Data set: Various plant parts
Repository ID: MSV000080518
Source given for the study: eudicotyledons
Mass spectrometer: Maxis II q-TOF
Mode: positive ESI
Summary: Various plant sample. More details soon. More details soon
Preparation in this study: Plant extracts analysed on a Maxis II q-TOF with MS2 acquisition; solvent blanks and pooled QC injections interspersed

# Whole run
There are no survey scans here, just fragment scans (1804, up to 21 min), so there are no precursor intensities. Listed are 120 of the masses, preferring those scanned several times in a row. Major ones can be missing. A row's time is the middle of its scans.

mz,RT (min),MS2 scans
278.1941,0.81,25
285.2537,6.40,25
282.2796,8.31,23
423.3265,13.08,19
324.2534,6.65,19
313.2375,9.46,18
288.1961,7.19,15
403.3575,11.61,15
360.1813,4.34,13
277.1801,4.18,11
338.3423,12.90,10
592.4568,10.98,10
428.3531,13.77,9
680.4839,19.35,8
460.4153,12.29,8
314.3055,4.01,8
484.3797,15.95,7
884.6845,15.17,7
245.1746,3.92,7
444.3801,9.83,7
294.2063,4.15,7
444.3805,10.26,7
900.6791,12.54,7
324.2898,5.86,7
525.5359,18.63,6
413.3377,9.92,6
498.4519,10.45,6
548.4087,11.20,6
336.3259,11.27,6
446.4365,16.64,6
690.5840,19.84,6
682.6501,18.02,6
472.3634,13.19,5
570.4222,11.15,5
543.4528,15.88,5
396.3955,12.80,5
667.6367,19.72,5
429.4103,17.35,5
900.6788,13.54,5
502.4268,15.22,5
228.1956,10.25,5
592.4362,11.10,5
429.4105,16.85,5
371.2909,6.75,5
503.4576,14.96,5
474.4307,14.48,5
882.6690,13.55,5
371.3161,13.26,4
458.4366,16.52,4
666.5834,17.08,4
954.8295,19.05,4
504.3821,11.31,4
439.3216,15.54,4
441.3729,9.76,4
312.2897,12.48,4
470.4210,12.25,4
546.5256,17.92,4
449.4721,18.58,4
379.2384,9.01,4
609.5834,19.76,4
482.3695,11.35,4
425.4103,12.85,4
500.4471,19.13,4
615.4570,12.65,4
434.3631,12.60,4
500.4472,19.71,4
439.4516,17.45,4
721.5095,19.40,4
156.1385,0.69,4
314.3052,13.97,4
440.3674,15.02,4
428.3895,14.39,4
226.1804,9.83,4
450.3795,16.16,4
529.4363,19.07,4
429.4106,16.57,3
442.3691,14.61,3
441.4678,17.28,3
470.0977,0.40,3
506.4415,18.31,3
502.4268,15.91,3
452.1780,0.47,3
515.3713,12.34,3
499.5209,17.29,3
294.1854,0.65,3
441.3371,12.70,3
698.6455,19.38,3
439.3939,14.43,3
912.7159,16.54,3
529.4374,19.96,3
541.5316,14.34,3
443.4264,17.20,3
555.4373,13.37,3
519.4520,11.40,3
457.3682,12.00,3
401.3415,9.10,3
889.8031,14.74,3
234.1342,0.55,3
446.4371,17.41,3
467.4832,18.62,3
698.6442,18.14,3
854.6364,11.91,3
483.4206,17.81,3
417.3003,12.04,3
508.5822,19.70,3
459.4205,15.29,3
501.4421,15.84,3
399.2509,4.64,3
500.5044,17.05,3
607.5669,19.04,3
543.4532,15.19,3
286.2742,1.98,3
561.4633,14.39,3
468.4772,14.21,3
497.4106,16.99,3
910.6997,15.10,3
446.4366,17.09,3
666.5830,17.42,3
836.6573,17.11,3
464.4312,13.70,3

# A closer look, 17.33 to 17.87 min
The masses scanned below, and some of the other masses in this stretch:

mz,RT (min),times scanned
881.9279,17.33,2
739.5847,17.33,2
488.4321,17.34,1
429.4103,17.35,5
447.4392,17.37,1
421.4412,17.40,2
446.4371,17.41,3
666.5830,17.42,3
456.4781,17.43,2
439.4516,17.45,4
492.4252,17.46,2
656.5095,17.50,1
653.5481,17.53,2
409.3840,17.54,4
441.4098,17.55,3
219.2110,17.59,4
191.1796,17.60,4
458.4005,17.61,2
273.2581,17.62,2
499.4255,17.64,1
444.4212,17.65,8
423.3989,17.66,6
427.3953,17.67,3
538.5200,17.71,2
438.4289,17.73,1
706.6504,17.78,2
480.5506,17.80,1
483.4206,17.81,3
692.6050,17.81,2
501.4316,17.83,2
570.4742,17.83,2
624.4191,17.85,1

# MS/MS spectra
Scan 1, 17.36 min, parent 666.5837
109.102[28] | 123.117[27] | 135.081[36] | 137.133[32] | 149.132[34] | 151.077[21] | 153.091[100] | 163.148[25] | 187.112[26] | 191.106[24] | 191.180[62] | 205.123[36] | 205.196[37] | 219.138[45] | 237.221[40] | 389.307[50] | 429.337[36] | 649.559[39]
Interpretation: Ion C44H76NO3+, likely [M+NH4]+ of C44H72O3; structure open. Estimated probability 0.94.
Peaks:
  109.102 C8H13+
  135.081 C9H11O+
  153.091 C9H13O2+
  187.112 C13H15O+
  191.106 C12H15O2+
  205.123 C13H17O2+
  219.138 C14H19O2+
  237.221 C16H29O+
  389.307 C25H41O3+
  429.337 C28H45O3+
Structure candidates for C44H72O3 [M+NH4]+, most likely first:
  CCCCCCCCCCCCCCCC(=O)Oc1cc2c(c(C)c1C)OC(C)(CCC=C(C)CCC=C(C)CCC=C(C)C)CC2 (in silico): 9%
  CCCCCCCCCCCCCCC(=O)Oc1c(C)c(C)c2c(c1C)CCC(C)(CCC=C(C)CCC=C(C)CCC=C(C)C)O2 (in silico): 4%
  CCCCCCCCCCCCCCCC(=O)Oc1cc(C)c2c(c1C)CCC(C)(CCC=C(C)CCC=C(C)CCC=C(C)C)O2 (in silico): 3%
  other: 84%

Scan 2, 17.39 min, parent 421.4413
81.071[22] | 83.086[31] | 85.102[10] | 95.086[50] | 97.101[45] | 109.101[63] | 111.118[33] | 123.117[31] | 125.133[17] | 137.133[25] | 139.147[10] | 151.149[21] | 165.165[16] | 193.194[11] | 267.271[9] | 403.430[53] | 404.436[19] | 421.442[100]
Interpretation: The ion is C29H57O+. Estimated probability 0.98.
Peaks:
  81.071 C6H9+
  83.086 C6H11+
  85.102 C6H13+
  95.086 C7H11+
  97.101 C7H13+
  109.101 C8H13+
  111.118 C8H15+
  125.133 C9H17+
  151.149 C11H19+
  193.194 C14H25+
  403.430 C29H55+ (loss of H2O)
  421.442 C29H57O+ precursor

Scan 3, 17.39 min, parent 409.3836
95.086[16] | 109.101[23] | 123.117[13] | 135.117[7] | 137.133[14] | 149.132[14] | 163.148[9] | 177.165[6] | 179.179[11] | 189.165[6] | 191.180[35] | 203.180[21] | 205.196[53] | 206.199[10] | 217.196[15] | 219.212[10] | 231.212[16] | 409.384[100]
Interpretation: The ion is C30H49+. Estimated probability 1.00.
Peaks:
  95.086 C7H11+
  109.101 C8H13+
  179.179 C13H23+
  203.180 C15H23+
  205.196 C15H25+
  219.212 C16H27+ (loss of C14H22)
  231.212 C17H27+ (loss of C13H22)
  409.384 C30H49+ precursor

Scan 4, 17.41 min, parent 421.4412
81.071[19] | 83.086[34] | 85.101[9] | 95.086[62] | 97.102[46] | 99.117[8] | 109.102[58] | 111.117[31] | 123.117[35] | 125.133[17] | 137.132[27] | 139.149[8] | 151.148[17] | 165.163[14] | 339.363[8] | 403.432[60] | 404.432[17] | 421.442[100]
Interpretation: Ion C29H57O+, likely [M+H]+ of C29H56O; structure open. Estimated probability 0.75.
Peaks:
  83.086 C6H11+
  85.101 C6H13+
  95.086 C7H11+
  97.102 C7H13+
  99.117 C7H15+
  109.102 C8H13+
  111.117 C8H15+
  125.133 C9H17+
  151.148 C11H19+
  165.163 C12H21+
  339.363 C23H47O+ (loss of C6H10)
  421.442 C29H57O+ precursor
Structure candidates for C29H56O [M+H]+, most likely first:
  nonacos-10-en-2-one, CCCCCCCCCCCCCCCCCCC=CCCCCCCCC(C)=O: 18%
  other: 82%

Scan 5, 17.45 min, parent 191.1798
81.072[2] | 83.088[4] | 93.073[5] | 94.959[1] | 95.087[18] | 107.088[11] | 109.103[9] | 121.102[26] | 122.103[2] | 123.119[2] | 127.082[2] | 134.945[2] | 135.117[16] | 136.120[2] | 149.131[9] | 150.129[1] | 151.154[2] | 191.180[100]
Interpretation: Ion formula probably C14H23+. This scan alone may not settle the call.

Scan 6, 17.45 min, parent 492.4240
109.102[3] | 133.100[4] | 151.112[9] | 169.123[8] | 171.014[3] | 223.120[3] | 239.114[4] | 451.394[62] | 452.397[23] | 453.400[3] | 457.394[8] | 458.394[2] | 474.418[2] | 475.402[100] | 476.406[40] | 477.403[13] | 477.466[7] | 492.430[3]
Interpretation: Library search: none. No formula scored well. Fragments with one fitting formula: 169.123 C10H17O2+, 151.112 C10H15O+.

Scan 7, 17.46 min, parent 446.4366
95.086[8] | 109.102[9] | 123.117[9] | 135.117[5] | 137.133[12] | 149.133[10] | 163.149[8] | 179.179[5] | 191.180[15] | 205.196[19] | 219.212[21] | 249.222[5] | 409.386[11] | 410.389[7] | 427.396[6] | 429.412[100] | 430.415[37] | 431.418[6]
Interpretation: Ion C30H56NO+, likely [M+NH4]+ of C30H52O; structure open.

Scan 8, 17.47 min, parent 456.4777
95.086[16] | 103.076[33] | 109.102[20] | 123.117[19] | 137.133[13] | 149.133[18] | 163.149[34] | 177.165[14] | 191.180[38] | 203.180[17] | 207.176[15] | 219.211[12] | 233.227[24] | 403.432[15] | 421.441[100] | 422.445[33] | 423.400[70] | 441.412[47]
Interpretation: Ion C29H62NO2+, likely [M+NH4]+ of C29H58O2; structure open. Estimated probability 0.94.
Peaks:
  95.086 C7H11+
  109.102 C8H13+
  219.211 C16H27+
  233.227 C17H29+
  421.441 C29H57O+ (loss of H2O + NH3)

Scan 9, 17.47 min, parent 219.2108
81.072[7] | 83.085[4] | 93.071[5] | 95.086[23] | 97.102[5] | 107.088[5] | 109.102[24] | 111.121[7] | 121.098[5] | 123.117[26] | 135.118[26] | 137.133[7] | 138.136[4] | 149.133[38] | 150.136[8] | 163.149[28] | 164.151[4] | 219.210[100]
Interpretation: Ion formula probably C16H27+. This scan alone may not settle the call.

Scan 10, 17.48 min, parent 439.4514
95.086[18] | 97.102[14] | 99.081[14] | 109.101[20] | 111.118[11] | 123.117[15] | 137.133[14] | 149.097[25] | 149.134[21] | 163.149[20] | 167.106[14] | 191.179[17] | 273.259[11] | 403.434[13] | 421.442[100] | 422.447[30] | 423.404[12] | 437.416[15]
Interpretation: Comes out with scan 8, and together they fit one molecule, C29H58O2, as [M+NH4]+ there and [M+H]+ here. The ion is then C29H59O2+.
Peaks:
  95.086 C7H11+
  97.102 C7H13+
  99.081 C6H11O+
  109.101 C8H13+
  421.442 C29H57O+ (loss of H2O)

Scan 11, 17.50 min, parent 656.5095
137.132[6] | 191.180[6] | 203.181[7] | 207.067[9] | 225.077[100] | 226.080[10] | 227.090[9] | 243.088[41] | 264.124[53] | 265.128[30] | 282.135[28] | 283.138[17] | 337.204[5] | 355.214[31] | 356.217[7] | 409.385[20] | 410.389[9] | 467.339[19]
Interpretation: Ion formula probably C37H70NO8+. Estimated probability 0.82.
Peaks:
  225.077 C14H11NO2+•
  227.090 C11H15O5+
  243.088 C14H13NO3+•
  264.124 C14H18NO4+
  265.128 C11H21O7+
  283.138 C11H23O8+
  355.214 C22H29NO3+•
  467.339 C27H47O6+ (loss of C10H23NO2)

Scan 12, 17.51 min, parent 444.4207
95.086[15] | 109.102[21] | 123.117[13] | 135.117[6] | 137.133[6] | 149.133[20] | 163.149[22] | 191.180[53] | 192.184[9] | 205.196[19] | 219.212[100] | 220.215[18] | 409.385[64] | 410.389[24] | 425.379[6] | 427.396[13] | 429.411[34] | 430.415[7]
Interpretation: The ion is C30H54NO+. This scan alone may not settle the call.

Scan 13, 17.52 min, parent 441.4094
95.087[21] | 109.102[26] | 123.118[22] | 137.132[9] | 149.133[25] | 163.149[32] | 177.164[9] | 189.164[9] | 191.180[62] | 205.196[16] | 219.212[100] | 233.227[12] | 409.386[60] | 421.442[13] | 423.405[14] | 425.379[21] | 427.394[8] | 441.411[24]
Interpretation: Ion C31H53O+, likely [M+H]+ of C31H52O; structure open.

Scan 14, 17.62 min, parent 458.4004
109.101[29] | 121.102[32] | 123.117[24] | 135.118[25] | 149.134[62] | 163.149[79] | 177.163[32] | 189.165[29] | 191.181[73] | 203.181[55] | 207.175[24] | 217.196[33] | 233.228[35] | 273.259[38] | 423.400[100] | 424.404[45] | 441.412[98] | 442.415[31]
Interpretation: Ion formula probably C30H52NO2+.

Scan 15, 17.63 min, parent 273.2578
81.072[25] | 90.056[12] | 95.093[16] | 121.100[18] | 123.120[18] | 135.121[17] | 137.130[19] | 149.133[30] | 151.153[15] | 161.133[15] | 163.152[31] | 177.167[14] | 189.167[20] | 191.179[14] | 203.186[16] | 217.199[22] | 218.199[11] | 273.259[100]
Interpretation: The ion is C20H33+. Some main peaks are unassigned, so the spectrum may be mixed.

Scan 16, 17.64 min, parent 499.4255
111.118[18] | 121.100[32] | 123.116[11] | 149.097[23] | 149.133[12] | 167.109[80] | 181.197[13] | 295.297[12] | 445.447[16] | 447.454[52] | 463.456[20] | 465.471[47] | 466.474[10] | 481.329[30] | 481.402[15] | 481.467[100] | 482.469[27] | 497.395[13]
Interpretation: Ion formula probably C32H55N2O2+. Another ion of the same compound would help confirm this. Some main peaks are unassigned, so the spectrum may be mixed.

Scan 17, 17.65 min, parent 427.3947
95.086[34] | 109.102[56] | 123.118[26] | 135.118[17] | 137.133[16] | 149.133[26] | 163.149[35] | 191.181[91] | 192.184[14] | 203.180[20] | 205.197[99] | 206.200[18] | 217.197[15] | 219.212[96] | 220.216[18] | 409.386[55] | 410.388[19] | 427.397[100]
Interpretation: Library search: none. No formula scored well. Fragments with one fitting formula: 109.102 C8H13+, 95.086 C7H11+.

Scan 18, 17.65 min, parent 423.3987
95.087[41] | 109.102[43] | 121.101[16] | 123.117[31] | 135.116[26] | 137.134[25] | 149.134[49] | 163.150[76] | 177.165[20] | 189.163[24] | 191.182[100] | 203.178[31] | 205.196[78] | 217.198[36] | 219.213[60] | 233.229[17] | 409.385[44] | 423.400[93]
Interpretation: Ion formula probably C31H51+. This scan alone may not settle the call.

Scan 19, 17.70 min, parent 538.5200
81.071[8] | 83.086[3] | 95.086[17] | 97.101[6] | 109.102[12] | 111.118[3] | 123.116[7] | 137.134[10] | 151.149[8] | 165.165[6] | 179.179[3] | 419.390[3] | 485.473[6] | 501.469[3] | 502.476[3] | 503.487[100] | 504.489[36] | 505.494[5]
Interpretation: Ion C34H68NO3+, likely [M+NH4]+ of C34H64O3; structure open.

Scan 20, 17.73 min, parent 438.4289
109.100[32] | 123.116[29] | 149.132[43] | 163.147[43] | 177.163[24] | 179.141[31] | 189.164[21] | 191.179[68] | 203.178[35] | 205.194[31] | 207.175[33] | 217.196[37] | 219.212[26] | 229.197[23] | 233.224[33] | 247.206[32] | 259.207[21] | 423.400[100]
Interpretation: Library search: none. No formula scored well.

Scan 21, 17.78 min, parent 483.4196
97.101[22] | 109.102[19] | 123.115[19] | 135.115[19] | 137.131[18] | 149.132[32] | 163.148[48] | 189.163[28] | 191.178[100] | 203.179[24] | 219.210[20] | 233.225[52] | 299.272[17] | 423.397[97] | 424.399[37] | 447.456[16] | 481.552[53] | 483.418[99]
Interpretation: The ion is C33H55O2+. Estimated probability 0.94. Class: Prenol lipids.
Peaks:
  97.101 C7H13+
  109.102 C8H13+
  189.163 C14H21+
  203.179 C15H23+
  219.210 C16H27+
  233.225 C17H29+
  299.272 C22H35+ (loss of C11H20O2)
  423.397 C31H51+ (loss of C2H4O2)
  483.418 C33H55O2+ precursor

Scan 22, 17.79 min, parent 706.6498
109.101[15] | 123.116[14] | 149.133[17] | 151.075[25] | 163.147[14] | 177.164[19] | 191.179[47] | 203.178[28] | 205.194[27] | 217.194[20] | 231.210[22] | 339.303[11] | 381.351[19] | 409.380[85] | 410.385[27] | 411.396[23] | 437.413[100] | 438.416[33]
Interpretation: Ion C48H84NO2+, likely [M+NH4]+ of C48H80O2; structure open. Estimated probability 0.98.
Peaks:
  109.101 C8H13+
  151.075 C9H11O2+
  177.164 C13H21+
  203.178 C15H23+
  205.194 C15H25+
  217.194 C16H25+
  231.210 C17H27+
  339.303 C25H39+
  381.351 C28H45+
  409.380 C30H49+
  411.396 C30H51+
  437.413 C32H53+

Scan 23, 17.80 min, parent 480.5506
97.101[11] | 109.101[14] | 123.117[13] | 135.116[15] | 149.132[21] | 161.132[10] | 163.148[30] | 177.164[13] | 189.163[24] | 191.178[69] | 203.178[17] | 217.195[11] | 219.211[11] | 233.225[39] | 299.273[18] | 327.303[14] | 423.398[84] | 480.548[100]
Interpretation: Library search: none. No formula scored well. Fragments with one fitting formula: 161.132 C12H17+, 109.101 C8H13+, 97.101 C7H13+.

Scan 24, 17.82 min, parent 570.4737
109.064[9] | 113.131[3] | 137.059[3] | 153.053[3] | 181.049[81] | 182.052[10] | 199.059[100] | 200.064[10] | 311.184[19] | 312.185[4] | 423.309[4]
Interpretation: Ion C33H64NO6+, likely [M+NH4]+ of C33H60O6; structure open. Estimated probability 0.84.
Peaks:
  109.064 C7H9O+
  181.049 C9H9O4+
  199.059 C9H11O5+
  311.184 C17H27O5+
Structure candidates for C33H60O6 [M+NH4]+, most likely first:
  tris(2-ethylhexyl) cyclohexane-1,2,4-tricarboxylate, CCCCC(CC)COC(=O)C1CCC(C(=O)OCC(CC)CCCC)C(C(=O)OCC(CC)CCCC)C1: 16%
  tris(2-ethylhexyl) cyclohexane-1,2,3-tricarboxylate, CCCCC(CC)COC(=O)C1CCCC(C(=O)OCC(CC)CCCC)C1C(=O)OCC(CC)CCCC: 10%
  tris(2-ethylhexyl) cyclohexane-1,3,5-tricarboxylate, CCCCC(CC)COC(=O)C1CC(C(=O)OCC(CC)CCCC)CC(C(=O)OCC(CC)CCCC)C1: 7%
  trioctyl cyclohexane-1,3,5-tricarboxylate, CCCCCCCCOC(=O)C1CC(C(=O)OCCCCCCCC)CC(C(=O)OCCCCCCCC)C1: 5%
  tris(6-methylheptyl) cyclohexane-1,3,5-tricarboxylate, CC(C)CCCCCOC(=O)C1CC(C(=O)OCCCCCC(C)C)CC(C(=O)OCCCCCC(C)C)C1: 4%
  other: 58%

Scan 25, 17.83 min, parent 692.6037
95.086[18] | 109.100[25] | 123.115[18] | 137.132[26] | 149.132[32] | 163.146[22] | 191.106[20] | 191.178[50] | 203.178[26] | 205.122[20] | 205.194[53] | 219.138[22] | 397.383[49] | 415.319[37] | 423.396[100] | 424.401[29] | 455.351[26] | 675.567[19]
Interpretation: Ion C46H78NO3+, likely [M+NH4]+ of C46H74O3; structure open. Estimated probability 0.87.
Peaks:
  95.086 C7H11+
  109.100 C8H13+
  191.106 C12H15O2+
  203.178 C15H23+
  205.122 C13H17O2+
  205.194 C15H25+
  219.138 C14H19O2+
  397.383 C29H49+
  415.319 C27H43O3+
  423.396 C31H51+
  455.351 C30H47O3+
  675.567 C46H75O3+ (loss of NH3)
Structure candidates for C46H74O3 [M+NH4]+, most likely first:
  CCCCCCCCC=CCCCCCCCC(=O)Oc1cc2c(c(C)c1C)OC(C)(CCC=C(C)CCC=C(C)CCC=C(C)C)CC2 (in silico): 17%
  CCCCCCCCC=CCCCCCCCC(=O)Oc1cc(C)c2c(c1C)CCC(C)(CCC=C(C)CCC=C(C)CCC=C(C)C)O2 (in silico): 4%
  other: 79%

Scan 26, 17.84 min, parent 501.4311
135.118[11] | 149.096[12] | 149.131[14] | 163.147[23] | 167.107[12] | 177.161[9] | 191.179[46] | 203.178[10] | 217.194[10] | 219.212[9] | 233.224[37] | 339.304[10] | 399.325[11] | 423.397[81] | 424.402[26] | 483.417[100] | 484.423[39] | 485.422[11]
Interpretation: Ion C33H57O3+, likely [M+H]+ of C33H56O3; structure open. Estimated probability 0.99.
Peaks:
  149.096 C10H13O+
  167.107 C10H15O2+
  217.194 C16H25+
  339.304 C25H39+ (loss of C8H18O3)
  399.325 C27H43O2+ (loss of C6H14O)
  423.397 C31H51+ (loss of C2H6O3)
  483.417 C33H55O2+ (loss of H2O)

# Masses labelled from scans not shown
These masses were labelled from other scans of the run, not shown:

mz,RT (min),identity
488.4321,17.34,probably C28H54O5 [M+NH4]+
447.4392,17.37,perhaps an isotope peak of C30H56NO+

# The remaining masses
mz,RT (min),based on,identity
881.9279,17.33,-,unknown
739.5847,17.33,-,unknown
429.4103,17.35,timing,probably [M+H]+ of the molecule that gives 446.4371 (C30H52O)
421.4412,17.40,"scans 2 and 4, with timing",probably [M+H-H2O]+ of the molecule that gives 439.4516 (C29H58O2)
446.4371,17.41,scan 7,probably C30H52O [M+NH4]+
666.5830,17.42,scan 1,probably C44H72O3 [M+NH4]+
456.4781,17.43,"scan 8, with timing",probably [M+NH4]+ of the molecule that gives 439.4516 (C29H58O2)
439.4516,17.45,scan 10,probably C29H58O2 [M+H]+
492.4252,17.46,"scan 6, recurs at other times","unknown (perhaps background, or a peak's tail)"
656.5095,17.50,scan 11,tentatively C37H70NO8+
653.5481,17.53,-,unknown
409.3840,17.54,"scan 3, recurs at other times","C30H49+ (perhaps background, or a peak's tail)"
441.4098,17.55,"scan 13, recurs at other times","probably C31H52O [M+H]+ (perhaps background, or a peak's tail)"
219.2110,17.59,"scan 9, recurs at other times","tentatively C16H27+ (perhaps background, or a peak's tail)"
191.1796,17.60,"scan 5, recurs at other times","tentatively C14H23+ (perhaps background, or a peak's tail)"
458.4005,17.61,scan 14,tentatively C30H52NO2+
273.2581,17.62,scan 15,probably C20H33+ (the spectrum may be mixed)
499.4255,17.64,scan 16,tentatively C32H55N2O2+ (the spectrum may be mixed)
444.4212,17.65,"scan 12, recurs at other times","probably C30H54NO+ (perhaps background, or a peak's tail)"
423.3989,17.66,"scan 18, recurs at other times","tentatively C31H51+ (perhaps background, or a peak's tail)"
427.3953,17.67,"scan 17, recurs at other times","unknown (perhaps background, or a peak's tail)"
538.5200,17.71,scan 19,probably C34H64O3 [M+NH4]+
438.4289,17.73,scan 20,unknown
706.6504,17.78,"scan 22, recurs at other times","probably C48H80O2 [M+NH4]+ (perhaps background, or a peak's tail)"
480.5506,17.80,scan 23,unknown
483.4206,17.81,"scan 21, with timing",probably [M+H-H2O]+ of the molecule that gives 501.4316 (C33H56O3)
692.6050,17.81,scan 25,probably C46H74O3 [M+NH4]+
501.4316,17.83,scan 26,probably C33H56O3 [M+H]+
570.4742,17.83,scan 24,probably C33H60O6 [M+NH4]+
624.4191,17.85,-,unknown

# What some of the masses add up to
- At 17.41 min, 2 masses probably come from one molecule, C30H52O: 446.4371 [M+NH4]+ and 429.4103 [M+H]+.
- At 17.45 min, 3 masses probably come from one molecule, C29H58O2: 439.4516 [M+H]+, 456.4781 [M+NH4]+ and 421.4412 [M+H-H2O]+.
- At 17.83 min, 2 masses probably come from one molecule, C33H56O3: 501.4316 [M+H]+ and 483.4206 [M+H-H2O]+.